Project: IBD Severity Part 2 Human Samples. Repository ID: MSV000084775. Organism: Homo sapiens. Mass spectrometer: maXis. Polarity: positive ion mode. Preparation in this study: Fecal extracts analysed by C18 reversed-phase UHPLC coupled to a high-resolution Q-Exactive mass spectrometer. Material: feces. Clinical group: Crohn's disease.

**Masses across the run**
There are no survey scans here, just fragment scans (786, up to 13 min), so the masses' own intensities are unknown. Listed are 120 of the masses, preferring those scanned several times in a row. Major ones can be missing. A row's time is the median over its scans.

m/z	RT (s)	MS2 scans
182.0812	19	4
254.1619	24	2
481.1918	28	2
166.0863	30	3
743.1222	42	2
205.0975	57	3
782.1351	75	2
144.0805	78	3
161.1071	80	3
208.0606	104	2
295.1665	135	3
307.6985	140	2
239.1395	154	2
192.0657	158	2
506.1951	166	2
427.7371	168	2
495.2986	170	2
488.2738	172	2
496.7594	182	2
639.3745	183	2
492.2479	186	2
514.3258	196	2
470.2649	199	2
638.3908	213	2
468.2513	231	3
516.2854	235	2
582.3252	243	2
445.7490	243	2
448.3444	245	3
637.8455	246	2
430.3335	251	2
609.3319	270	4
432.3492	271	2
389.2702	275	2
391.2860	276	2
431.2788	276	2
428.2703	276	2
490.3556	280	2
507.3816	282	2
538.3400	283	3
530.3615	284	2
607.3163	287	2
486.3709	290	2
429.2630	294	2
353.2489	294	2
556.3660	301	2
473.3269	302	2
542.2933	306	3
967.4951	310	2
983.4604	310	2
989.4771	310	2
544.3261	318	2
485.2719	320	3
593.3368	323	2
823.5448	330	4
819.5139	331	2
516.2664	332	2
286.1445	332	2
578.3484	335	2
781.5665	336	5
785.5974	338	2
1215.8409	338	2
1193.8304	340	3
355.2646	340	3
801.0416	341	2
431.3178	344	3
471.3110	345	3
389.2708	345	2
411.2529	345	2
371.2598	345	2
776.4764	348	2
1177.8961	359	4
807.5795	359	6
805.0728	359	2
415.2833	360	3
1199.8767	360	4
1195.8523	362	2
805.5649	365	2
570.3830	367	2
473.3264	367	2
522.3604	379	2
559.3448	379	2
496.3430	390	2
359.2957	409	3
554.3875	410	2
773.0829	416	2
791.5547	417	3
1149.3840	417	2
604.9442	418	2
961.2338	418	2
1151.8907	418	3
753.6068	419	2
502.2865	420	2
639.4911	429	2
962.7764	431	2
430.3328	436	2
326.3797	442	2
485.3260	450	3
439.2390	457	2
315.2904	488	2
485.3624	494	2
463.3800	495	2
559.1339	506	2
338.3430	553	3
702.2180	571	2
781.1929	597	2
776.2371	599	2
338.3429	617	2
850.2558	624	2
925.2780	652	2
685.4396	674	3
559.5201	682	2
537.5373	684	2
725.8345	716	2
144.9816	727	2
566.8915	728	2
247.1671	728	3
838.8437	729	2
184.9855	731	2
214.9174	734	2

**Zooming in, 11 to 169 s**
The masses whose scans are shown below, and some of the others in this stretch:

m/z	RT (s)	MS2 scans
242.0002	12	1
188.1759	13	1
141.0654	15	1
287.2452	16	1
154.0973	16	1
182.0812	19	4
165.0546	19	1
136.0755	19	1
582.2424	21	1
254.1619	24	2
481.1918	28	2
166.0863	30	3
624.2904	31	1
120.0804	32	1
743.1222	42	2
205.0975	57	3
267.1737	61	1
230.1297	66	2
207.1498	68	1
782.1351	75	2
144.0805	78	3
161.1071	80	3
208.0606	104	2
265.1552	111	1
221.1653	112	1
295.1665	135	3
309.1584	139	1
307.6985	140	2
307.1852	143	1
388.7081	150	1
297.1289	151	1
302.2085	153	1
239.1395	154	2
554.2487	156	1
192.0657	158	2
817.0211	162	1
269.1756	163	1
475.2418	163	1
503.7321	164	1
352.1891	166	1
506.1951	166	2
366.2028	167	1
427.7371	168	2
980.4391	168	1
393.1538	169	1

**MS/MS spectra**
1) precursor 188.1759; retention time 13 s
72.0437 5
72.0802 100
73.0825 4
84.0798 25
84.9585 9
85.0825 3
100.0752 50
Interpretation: Tentative: N1-Acetylspermidine (C9H21N3O, [M+H]+), CC(=O)NCCCNCCCCN, or a close isomer.
Assigned peaks: 100.0752 C5H10NO+ (C4H12N2 lost); 84.0798 C5H10N+; 72.0802 C4H10N+; 72.0437 C3H6NO+

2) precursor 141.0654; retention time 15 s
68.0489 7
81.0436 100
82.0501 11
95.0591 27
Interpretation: Likely imidazole propionate, O=C(O)CCc1c[nH]cn1 (C6H8N2O2, [M+H]+). (p = 0.71). Class: Azoles.
Chance of each structure for C6H8N2O2 [M+H]+: 71% imidazole propionate, O=C(O)CCc1c[nH]cn1; 29% something else
Assigned peaks: 95.0591 C5H7N2+ (CH2O2 lost); 81.0436 C4H5N2+ from *Cc1c[nH]cn1; 68.0489 C4H6N+ (C2H3NO2 lost)

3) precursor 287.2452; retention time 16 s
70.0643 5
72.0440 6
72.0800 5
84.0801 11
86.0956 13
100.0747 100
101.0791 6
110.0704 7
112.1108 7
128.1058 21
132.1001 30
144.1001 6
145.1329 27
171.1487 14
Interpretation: Best ion formula, uncertain: C14H31N4O2+. (p = 0.53).
Chance of each structure for C14H30N4O2 [M+H]+: 21% N1,N12-Diacetylspermine, CC(=O)NCCCNCCCCNCCCNC(C)=O; 3% CC(=O)NCCCCCNCCNCCCNC(C)=O (in silico); 76% something else
Assigned peaks: 171.1487 C9H19N2O+; 145.1329 C7H17N2O+; 144.1001 C7H14NO2+; 132.1001 C6H14NO2+; 128.1058 C7H14NO+; 112.1108 C7H14N+; 110.0704 C5H8N3+; 100.0747 C5H10NO+; 86.0956 C5H12N+; 84.0801 C5H10N+; 72.0800 C4H10N+; 72.0440 C3H6NO+; 70.0643 C4H8N+

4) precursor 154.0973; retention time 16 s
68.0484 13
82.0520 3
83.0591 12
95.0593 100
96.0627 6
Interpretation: N-Acetylhistamine, C7H11N3O, [M+H]+, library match (level 2). SMILES CC(O)=NCCc1cnc[nH]1.
Assigned peaks: 95.0593 C5H7N2+ from *CCc1cnc[nH]1; 83.0591 C4H7N2+ from *Cc1cnc[nH]1; 68.0484 C4H6N+ (C3H6N2O lost)

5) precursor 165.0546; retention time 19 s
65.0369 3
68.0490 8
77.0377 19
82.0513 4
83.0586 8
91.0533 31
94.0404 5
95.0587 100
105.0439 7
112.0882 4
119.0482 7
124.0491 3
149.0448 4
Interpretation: Ion formula C9H9O3+; adduct and structure open. A better scan would help confirm this. Much of the strong signal is not assigned to this ion.

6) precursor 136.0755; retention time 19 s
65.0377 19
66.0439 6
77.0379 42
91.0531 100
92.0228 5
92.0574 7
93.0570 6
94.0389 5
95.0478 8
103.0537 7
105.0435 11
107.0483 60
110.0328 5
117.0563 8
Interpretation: Ion formula C8H10NO+; adduct and structure open. May be an in-source fragment. (p = 1.00).
Assigned peaks: 107.0483 C7H7O+ (CH3N lost); 95.0478 C6H7O+ (C2H3N lost); 91.0531 C7H7+ (CH3NO lost); 77.0379 C6H5+ (C2H5NO lost); 65.0377 C5H5+ (C3H5NO lost)

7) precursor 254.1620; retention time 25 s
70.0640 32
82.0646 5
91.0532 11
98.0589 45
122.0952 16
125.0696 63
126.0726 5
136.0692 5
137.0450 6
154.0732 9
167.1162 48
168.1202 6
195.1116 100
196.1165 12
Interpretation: Tentatively Verpacamide A, NC(N)=NCCCC1NC(=O)C2CCCN2C1=O or a related isomer (C11H19N5O2, [M+H]+). (p = 0.66).
Assigned peaks: 195.1116 C10H15N2O2+ (CH5N3 lost); 167.1162 C9H15N2O+ (C2H5N3O lost); 137.0450 C5H5N4O+; 125.0696 C6H9N2O+; 122.0952 C8H12N+; 98.0589 C5H8NO+; 91.0532 C7H7+; 82.0646 C5H8N+; 70.0640 C4H8N+

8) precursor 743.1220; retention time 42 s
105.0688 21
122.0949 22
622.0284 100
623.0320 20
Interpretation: By mass alone: 122.0949 C8H12N+, 105.0688 C8H9+.

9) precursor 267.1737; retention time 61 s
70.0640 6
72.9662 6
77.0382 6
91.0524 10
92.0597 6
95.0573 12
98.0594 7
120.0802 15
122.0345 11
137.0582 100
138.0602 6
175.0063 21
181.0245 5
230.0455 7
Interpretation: By mass alone: 77.0382 C6H5+. Candidate ion formulas, none certain: C12H28O4P+, score 0.11.

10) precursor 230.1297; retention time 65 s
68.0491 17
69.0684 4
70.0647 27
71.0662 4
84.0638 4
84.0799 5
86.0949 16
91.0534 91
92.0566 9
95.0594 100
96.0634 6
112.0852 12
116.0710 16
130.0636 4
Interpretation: [M+H]+ of C13H15N3O; best candidate, uncertain: N-[2-(1H-imidazol-5-yl)ethyl]-2-phenylacetamide, O=C(Cc1ccccc1)NCCc1cnc[nH]1. (p = 0.57).
Chance of each structure for C13H15N3O [M+H]+: 57% N-[2-(1H-imidazol-5-yl)ethyl]-2-phenylacetamide, O=C(Cc1ccccc1)NCCc1cnc[nH]1; 3% N-[2-(1H-imidazol-2-yl)ethyl]-2-phenylacetamide, O=C(Cc1ccccc1)NCCc1ncc[nH]1; 40% something else
Assigned peaks: 112.0852 C5H10N3+; 95.0594 C5H7N2+; 91.0534 C7H7+; 86.0949 C5H12N+; 84.0799 C5H10N+; 70.0647 C4H8N+; 69.0684 C5H9+; 68.0491 C4H6N+

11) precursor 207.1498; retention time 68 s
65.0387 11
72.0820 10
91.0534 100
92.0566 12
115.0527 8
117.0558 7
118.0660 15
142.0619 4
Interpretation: Ion formula C12H19N2O+; adduct and structure open. (p = 0.99).
Assigned peaks: 115.0527 C9H7+; 91.0534 C7H7+; 65.0387 C5H5+

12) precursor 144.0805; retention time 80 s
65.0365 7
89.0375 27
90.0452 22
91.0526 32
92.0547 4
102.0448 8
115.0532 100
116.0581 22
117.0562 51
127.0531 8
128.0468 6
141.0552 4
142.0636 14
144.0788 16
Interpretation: Ion formula C10H10N+; adduct and structure open. (p = 1.00).
Assigned peaks: 144.0788 precursor; 127.0531 C10H7+ (NH3 lost); 117.0562 C8H7N+•; 115.0532 C9H7+ (CH3N lost); 91.0526 C7H7+ (C3H3N lost); 90.0452 C7H6+•; 89.0375 C7H5+ (C3H5N lost)

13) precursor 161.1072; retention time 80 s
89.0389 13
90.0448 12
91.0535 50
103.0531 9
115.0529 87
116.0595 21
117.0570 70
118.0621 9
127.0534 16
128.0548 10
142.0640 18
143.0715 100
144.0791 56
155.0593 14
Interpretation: Likely Tryptamine, NCCc1c[nH]c2ccccc12 (C10H12N2, [M+H]+). (p = 0.78). Class: Indoles and derivatives.
Chance of each structure for C10H12N2 [M+H]+: 78% Tryptamine, NCCc1c[nH]c2ccccc12; 22% something else
Assigned peaks: 144.0791 C10H10N+ (NH3 lost); 143.0715 C10H9N+•; 117.0570 C8H7N+•; 115.0529 C9H7+ (CH6N2 lost); 103.0531 C8H7+ (C2H6N2 lost); 91.0535 C7H7+ (C3H6N2 lost); 90.0448 C7H6+•; 89.0389 C7H5+ (C3H8N2 lost)

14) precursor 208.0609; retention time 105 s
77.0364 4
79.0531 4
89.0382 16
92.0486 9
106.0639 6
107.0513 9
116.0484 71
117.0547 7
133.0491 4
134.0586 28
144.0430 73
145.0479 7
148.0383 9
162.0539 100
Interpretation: Ion C10H10NO4+, likely [M+H]+ of C10H9NO4; structure open. (p = 0.98).
Chance of each structure for C10H9NO4 [M+H]+: 14% 2-(7-hydroxy-2-oxo-1,3-dihydroindol-3-yl)acetic acid, O=C(O)CC1C(=O)Nc2c(O)cccc21; 5% 2-(6-hydroxy-2-oxo-1,3-dihydroindol-3-yl)acetic acid, O=C(O)CC1C(=O)Nc2cc(O)ccc21; 3% 2-(5-hydroxy-2-oxo-1,3-dihydroindol-3-yl)acetic acid, O=C(O)CC1C(=O)Nc2ccc(O)cc21 (in silico); 78% something else
Assigned peaks: 162.0539 C9H8NO2+ (CH2O2 lost); 148.0383 C8H6NO2+ (C2H4O2 lost); 144.0430 C9H6NO+ (CH2O2 + H2O lost); 134.0586 C8H8NO+ (C2H2O3 lost); 116.0484 C8H6N+ (C2H4O4 lost); 106.0639 C7H8N+; 92.0486 C6H6N+; 89.0382 C7H5+

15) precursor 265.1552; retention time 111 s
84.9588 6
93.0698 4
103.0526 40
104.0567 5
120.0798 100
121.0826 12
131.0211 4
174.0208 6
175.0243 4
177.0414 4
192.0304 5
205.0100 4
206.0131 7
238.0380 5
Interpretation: [M+H]+ of C14H20N2O3; probably Phenylalanylvaline, CC(C)C(NC(=O)C(N)Cc1ccccc1)C(=O)O or a near isomer. (p = 0.74).
Assigned peaks: 120.0798 C8H10N+; 103.0526 C8H7+; 93.0698 C7H9+

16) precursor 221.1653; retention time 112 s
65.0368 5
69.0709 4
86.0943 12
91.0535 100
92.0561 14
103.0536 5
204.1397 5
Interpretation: Best ion formula, uncertain: C13H21N2O+. This spectrum alone may not be enough to confirm it. (p = 0.73).
Chance of each structure for C13H20N2O [M+H]+: 14% N-(5-aminopentyl)-2-phenylacetamide, NCCCCCNC(=O)Cc1ccccc1 (in silico); 86% something else
Assigned peaks: 103.0536 C8H7+; 91.0535 C7H7+

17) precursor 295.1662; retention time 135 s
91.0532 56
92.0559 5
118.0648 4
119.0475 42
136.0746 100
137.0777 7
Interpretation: C15H22N2O4, [M+H]+: H-Tyr-Leu-OH or an isomer (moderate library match). CC(C)CC(NC(=O)C(N)Cc1ccc(O)cc1)C(=O)O Ambiguous: H-Tyr-Ile-OH (CCC(C)C(NC(=O)C(N)Cc1ccc(O)cc1)C(=O)O) fits too.
Assigned peaks: 136.0746 C8H10NO+; 119.0475 C8H7O+; 91.0532 C7H7+

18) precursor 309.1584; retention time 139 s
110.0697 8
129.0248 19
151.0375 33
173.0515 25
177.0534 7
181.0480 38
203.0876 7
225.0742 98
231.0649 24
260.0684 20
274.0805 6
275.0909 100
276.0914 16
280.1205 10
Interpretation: By mass alone: 110.0697 C5H8N3+.

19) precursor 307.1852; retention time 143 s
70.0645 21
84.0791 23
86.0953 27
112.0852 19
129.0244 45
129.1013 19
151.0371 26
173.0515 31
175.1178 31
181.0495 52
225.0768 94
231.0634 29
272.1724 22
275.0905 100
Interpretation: By mass alone: 86.0953 C5H12N+, 84.0791 C5H10N+, 70.0645 C4H8N+.

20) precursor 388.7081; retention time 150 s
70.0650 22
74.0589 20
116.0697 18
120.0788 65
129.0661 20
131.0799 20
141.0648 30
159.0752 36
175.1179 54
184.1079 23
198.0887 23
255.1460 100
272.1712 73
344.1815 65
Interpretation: By mass alone: 131.0799 C5H11N2O2+, 116.0697 C5H10NO2+, 74.0589 C3H8NO+, 70.0650 C4H8N+.

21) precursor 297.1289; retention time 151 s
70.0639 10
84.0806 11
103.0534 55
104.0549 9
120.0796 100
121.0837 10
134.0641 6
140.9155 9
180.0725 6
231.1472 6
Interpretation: Tentatively H-Phe-Met-OH, CSCCC(NC(=O)C(N)Cc1ccccc1)C(=O)O or a related isomer (C14H20N2O3S, [M+H]+). (p = 0.65). Class: Carboxylic acids and derivatives.
Assigned peaks: 231.1472 C14H19N2O+ (H2O2S lost); 120.0796 C8H10N+; 103.0534 C8H7+; 84.0806 C5H10N+; 70.0639 C4H8N+

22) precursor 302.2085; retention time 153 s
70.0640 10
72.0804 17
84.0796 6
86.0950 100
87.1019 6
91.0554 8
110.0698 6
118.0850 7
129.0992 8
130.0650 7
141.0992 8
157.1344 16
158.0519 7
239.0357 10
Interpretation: Ion C14H28N3O4+, likely [M+H]+ of C14H27N3O4; structure open. (p = 0.94).
Chance of each structure for C14H27N3O4 [M+H]+: 29% Leu-Ala-Val, CC(C)CC(N)C(=O)NC(C)C(=O)NC(C(=O)O)C(C)C; 15% Ile-Ala-Val, CCC(C)C(N)C(=O)NC(C)C(=O)NC(C(=O)O)C(C)C; 10% Ala-Ile-Val, CCC(C)C(NC(=O)C(C)N)C(=O)NC(C(=O)O)C(C)C; 9% Ala-Leu-Val, CC(C)CC(NC(=O)C(C)N)C(=O)NC(C(=O)O)C(C)C; 37% something else
Assigned peaks: 130.0650 C9H8N+; 118.0850 C5H12NO2+; 110.0698 C5H8N3+; 86.0950 C5H12N+; 84.0796 C5H10N+; 72.0804 C4H10N+; 70.0640 C4H8N+

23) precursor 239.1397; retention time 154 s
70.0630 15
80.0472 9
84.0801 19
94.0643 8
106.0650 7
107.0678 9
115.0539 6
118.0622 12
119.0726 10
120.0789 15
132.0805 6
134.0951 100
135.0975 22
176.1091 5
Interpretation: Ion C12H19N2O3+, likely [M+H]+ of C12H18N2O3; structure open. (p = 0.91).
Chance of each structure for C12H18N2O3 [M+H]+: 21% CC(=O)NC(CCCCn1cccc1)C(=O)O (in silico); 79% something else
Assigned peaks: 134.0951 C9H12N+; 132.0805 C9H10N+; 120.0789 C8H10N+; 115.0539 C9H7+; 106.0650 C7H8N+; 94.0643 C6H8N+; 84.0801 C5H10N+

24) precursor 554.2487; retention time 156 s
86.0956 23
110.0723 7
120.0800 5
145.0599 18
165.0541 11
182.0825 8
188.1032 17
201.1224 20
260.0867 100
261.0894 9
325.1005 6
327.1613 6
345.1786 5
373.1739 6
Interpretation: Ion C24H36N5O10+, likely [M+H]+ of C24H35N5O10; structure open. (p = 0.94).
Assigned peaks: 373.1739 C20H25N2O5+; 345.1786 C19H25N2O4+; 325.1005 C14H17N2O7+; 201.1224 C9H17N2O3+; 165.0541 C9H9O3+; 145.0599 C5H9N2O3+; 120.0800 C8H10N+; 86.0956 C5H12N+

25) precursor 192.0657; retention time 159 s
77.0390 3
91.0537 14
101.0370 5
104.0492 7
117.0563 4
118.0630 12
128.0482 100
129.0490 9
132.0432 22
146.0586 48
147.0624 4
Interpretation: C10H9NO3, seen as [M+H]+. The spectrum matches (2-oxo-2,3-dihydro-1H-indol-3-yl)acetic acid, O=C(O)CC1C(=O)Nc2ccccc21 (MSI level 2). Ambiguous: 2-oxo-1,2,3,4-tetrahydroquinoline-4-carboxylic acid (O=C1CC(C(=O)O)c2ccccc2N1) fits too.
Assigned peaks: 146.0586 C9H8NO+ (CH2O2 lost); 132.0432 C8H6NO+ (C2H4O2 lost); 128.0482 C9H6N+ (CH2O2 + H2O lost); 118.0630 C8H8N+ (C2H2O3 lost); 104.0492 C7H6N+ (C3H4O3 lost); 101.0370 C8H5+ (C2H5NO3 lost); 91.0537 C7H7+; 77.0390 C6H5+

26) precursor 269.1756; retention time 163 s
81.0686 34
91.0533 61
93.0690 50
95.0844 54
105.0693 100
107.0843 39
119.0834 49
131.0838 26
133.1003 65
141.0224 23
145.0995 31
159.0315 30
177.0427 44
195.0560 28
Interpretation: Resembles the [M+H]+ spectrum of 3-methylidene-4-[(E)-3-methyl-4-(4-methyl-5-oxooxolan-2-yl)but-2-enyl]oxolan-2-one (C=C1C(=O)OCC1CC=C(C)CC1CC(C)C(=O)O1, m/z 265.1434); the precursor differs by +H4. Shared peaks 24, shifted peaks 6. So [M+H]+ of C15H24O4. The scaffold is a hypothesis.
Assigned peaks: 145.0995 C11H13+; 133.1003 C10H13+; 131.0838 C10H11+; 119.0834 C9H11+; 107.0843 C8H11+; 105.0693 C8H9+; 95.0844 C7H11+; 93.0690 C7H9+; 91.0533 C7H7+; 81.0686 C6H9+

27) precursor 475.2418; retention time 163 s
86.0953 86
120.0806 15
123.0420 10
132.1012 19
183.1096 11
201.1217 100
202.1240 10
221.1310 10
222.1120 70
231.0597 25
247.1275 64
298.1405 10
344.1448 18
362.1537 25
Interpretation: Best ion formula, uncertain: C20H35N4O9+. (p = 0.77).
Assigned peaks: 362.1537 C14H24N3O8+; 298.1405 C18H20NO3+; 247.1275 C10H19N2O5+; 231.0597 C8H11N2O6+; 222.1120 C12H16NO3+; 221.1310 C17H17+; 201.1217 C9H17N2O3+; 132.1012 C6H14NO2+; 120.0806 C8H10N+; 86.0953 C5H12N+

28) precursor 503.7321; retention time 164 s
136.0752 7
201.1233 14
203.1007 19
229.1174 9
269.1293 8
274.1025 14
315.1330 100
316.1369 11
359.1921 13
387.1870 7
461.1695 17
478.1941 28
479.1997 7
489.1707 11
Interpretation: By mass alone: 136.0752 C8H10NO+.

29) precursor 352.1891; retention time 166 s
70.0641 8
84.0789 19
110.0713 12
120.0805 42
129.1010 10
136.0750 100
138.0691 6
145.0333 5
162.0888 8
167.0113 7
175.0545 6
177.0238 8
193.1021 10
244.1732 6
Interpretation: Ion C17H26N3O5+, likely [M+H]+ of C17H25N3O5; structure open. (p = 0.93).
Chance of each structure for C17H25N3O5 [M+H]+: 7% Gly-Tyr-Leu, CC(C)CC(NC(=O)C(Cc1ccc(O)cc1)NC(=O)CN)C(=O)O; 4% Gly-Leu-Tyr, CC(C)CC(NC(=O)CN)C(=O)NC(Cc1ccc(O)cc1)C(=O)O; 89% something else
Assigned peaks: 162.0888 C10H12NO+; 136.0750 C8H10NO+; 129.1010 C6H13N2O+; 120.0805 C8H10N+; 70.0641 C4H8N+

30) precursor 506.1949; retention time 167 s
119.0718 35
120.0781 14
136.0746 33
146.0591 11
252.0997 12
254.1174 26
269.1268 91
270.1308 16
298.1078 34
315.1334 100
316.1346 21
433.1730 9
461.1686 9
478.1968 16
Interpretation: Ion C27H28N3O7+, likely [M+H]+ of C27H27N3O7; structure open. (p = 0.97). Class: Carboxylic acids and derivatives.
Chance of each structure for C27H27N3O7 [M+H]+: 14% NC1Cc2ccc(O)c(c2)Oc2ccc(cc2)CC(C(=O)O)NC(=O)C(Cc2ccc(O)cc2)NC1=O (in silico); 3% NC1Cc2ccc(cc2)Oc2cc(ccc2O)CC(C(=O)O)N=C(O)C(Cc2ccc(O)cc2)N=C1O (in silico); 83% something else
Assigned peaks: 461.1686 C26H25N2O6+ (CH3NO lost); 433.1730 C25H25N2O5+ (C2H3NO2 lost); 298.1078 C20H14N2O+•; 269.1268 C16H17N2O2+; 252.0997 C16H14NO2+; 146.0591 C9H8NO+; 136.0746 C8H10NO+; 119.0718 C8H9N+•

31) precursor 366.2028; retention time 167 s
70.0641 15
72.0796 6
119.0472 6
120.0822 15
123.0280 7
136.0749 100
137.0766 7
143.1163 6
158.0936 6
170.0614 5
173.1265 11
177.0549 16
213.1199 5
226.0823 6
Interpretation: Ion C18H28N3O5+, likely [M+H]+ of C18H27N3O5; structure open. (p = 0.93).
Assigned peaks: 177.0549 C13H7N+•; 173.1265 C8H17N2O2+; 143.1163 C7H15N2O+; 136.0749 C8H10NO+; 123.0280 C3H7O5+; 119.0472 C8H7O+; 72.0796 C4H10N+; 70.0641 C4H8N+

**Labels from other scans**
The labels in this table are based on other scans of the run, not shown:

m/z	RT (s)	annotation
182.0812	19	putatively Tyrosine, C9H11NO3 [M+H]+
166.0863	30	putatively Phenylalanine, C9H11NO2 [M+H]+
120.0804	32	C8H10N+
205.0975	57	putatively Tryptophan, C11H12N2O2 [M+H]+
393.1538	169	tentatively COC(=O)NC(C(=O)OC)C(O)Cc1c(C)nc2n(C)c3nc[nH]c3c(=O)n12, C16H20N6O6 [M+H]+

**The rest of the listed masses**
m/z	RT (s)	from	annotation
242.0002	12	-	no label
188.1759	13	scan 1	tentatively N1-Acetylspermidine or an isomer, C9H21N3O [M+H]+
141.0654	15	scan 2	likely imidazole propionate, C6H8N2O2 [M+H]+
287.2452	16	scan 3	tentatively C14H31N4O2+
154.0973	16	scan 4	putatively N-Acetylhistamine, C7H11N3O [M+H]+
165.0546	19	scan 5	probably C9H9O3+ (the spectrum may be mixed)
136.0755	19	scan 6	C8H10NO+
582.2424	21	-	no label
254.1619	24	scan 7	tentatively Verpacamide A or an isomer, C11H19N5O2 [M+H]+
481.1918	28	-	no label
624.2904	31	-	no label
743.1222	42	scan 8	no label
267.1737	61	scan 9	no label
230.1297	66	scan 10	tentatively N-[2-(1H-imidazol-5-yl)ethyl]-2-phenylacetamide, C13H15N3O [M+H]+
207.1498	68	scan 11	C12H19N2O+
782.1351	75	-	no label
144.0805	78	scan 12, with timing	probably [M+H-NH3]+ of the molecule that gives 161.1071 (likely Tryptamine)
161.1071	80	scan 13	likely Tryptamine, C10H12N2 [M+H]+
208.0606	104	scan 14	probably C10H9NO4 [M+H]+
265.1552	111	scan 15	likely Phenylalanylvaline or an isomer, C14H20N2O3 [M+H]+
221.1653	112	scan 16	tentatively C13H21N2O+
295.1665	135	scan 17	tentatively H-Tyr-Leu-OH or an isomer, C15H22N2O4 [M+H]+
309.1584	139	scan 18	no label
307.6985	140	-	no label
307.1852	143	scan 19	no label
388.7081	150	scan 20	no label
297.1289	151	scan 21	tentatively H-Phe-Met-OH or an isomer, C14H20N2O3S [M+H]+
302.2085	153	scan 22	probably C14H27N3O4 [M+H]+
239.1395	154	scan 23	probably C12H18N2O3 [M+H]+
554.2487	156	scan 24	probably C24H35N5O10 [M+H]+
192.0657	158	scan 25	putatively (2-oxo-2,3-dihydro-1H-indol-3-yl)acetic acid or an isomer, C10H9NO3 [M+H]+
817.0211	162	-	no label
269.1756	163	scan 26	probably C15H24O4 [M+H]+
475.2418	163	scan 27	tentatively C20H35N4O9+
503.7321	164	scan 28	no label
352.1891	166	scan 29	probably C17H25N3O5 [M+H]+
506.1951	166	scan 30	probably C27H27N3O7 [M+H]+
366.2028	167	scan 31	probably C18H27N3O5 [M+H]+
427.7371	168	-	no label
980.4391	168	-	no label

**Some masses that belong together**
- At 80 s, 2 masses probably come from one molecule, likely Tryptamine (C10H12N2): 161.1071 [M+H]+ and 144.0805 [M+H-NH3]+.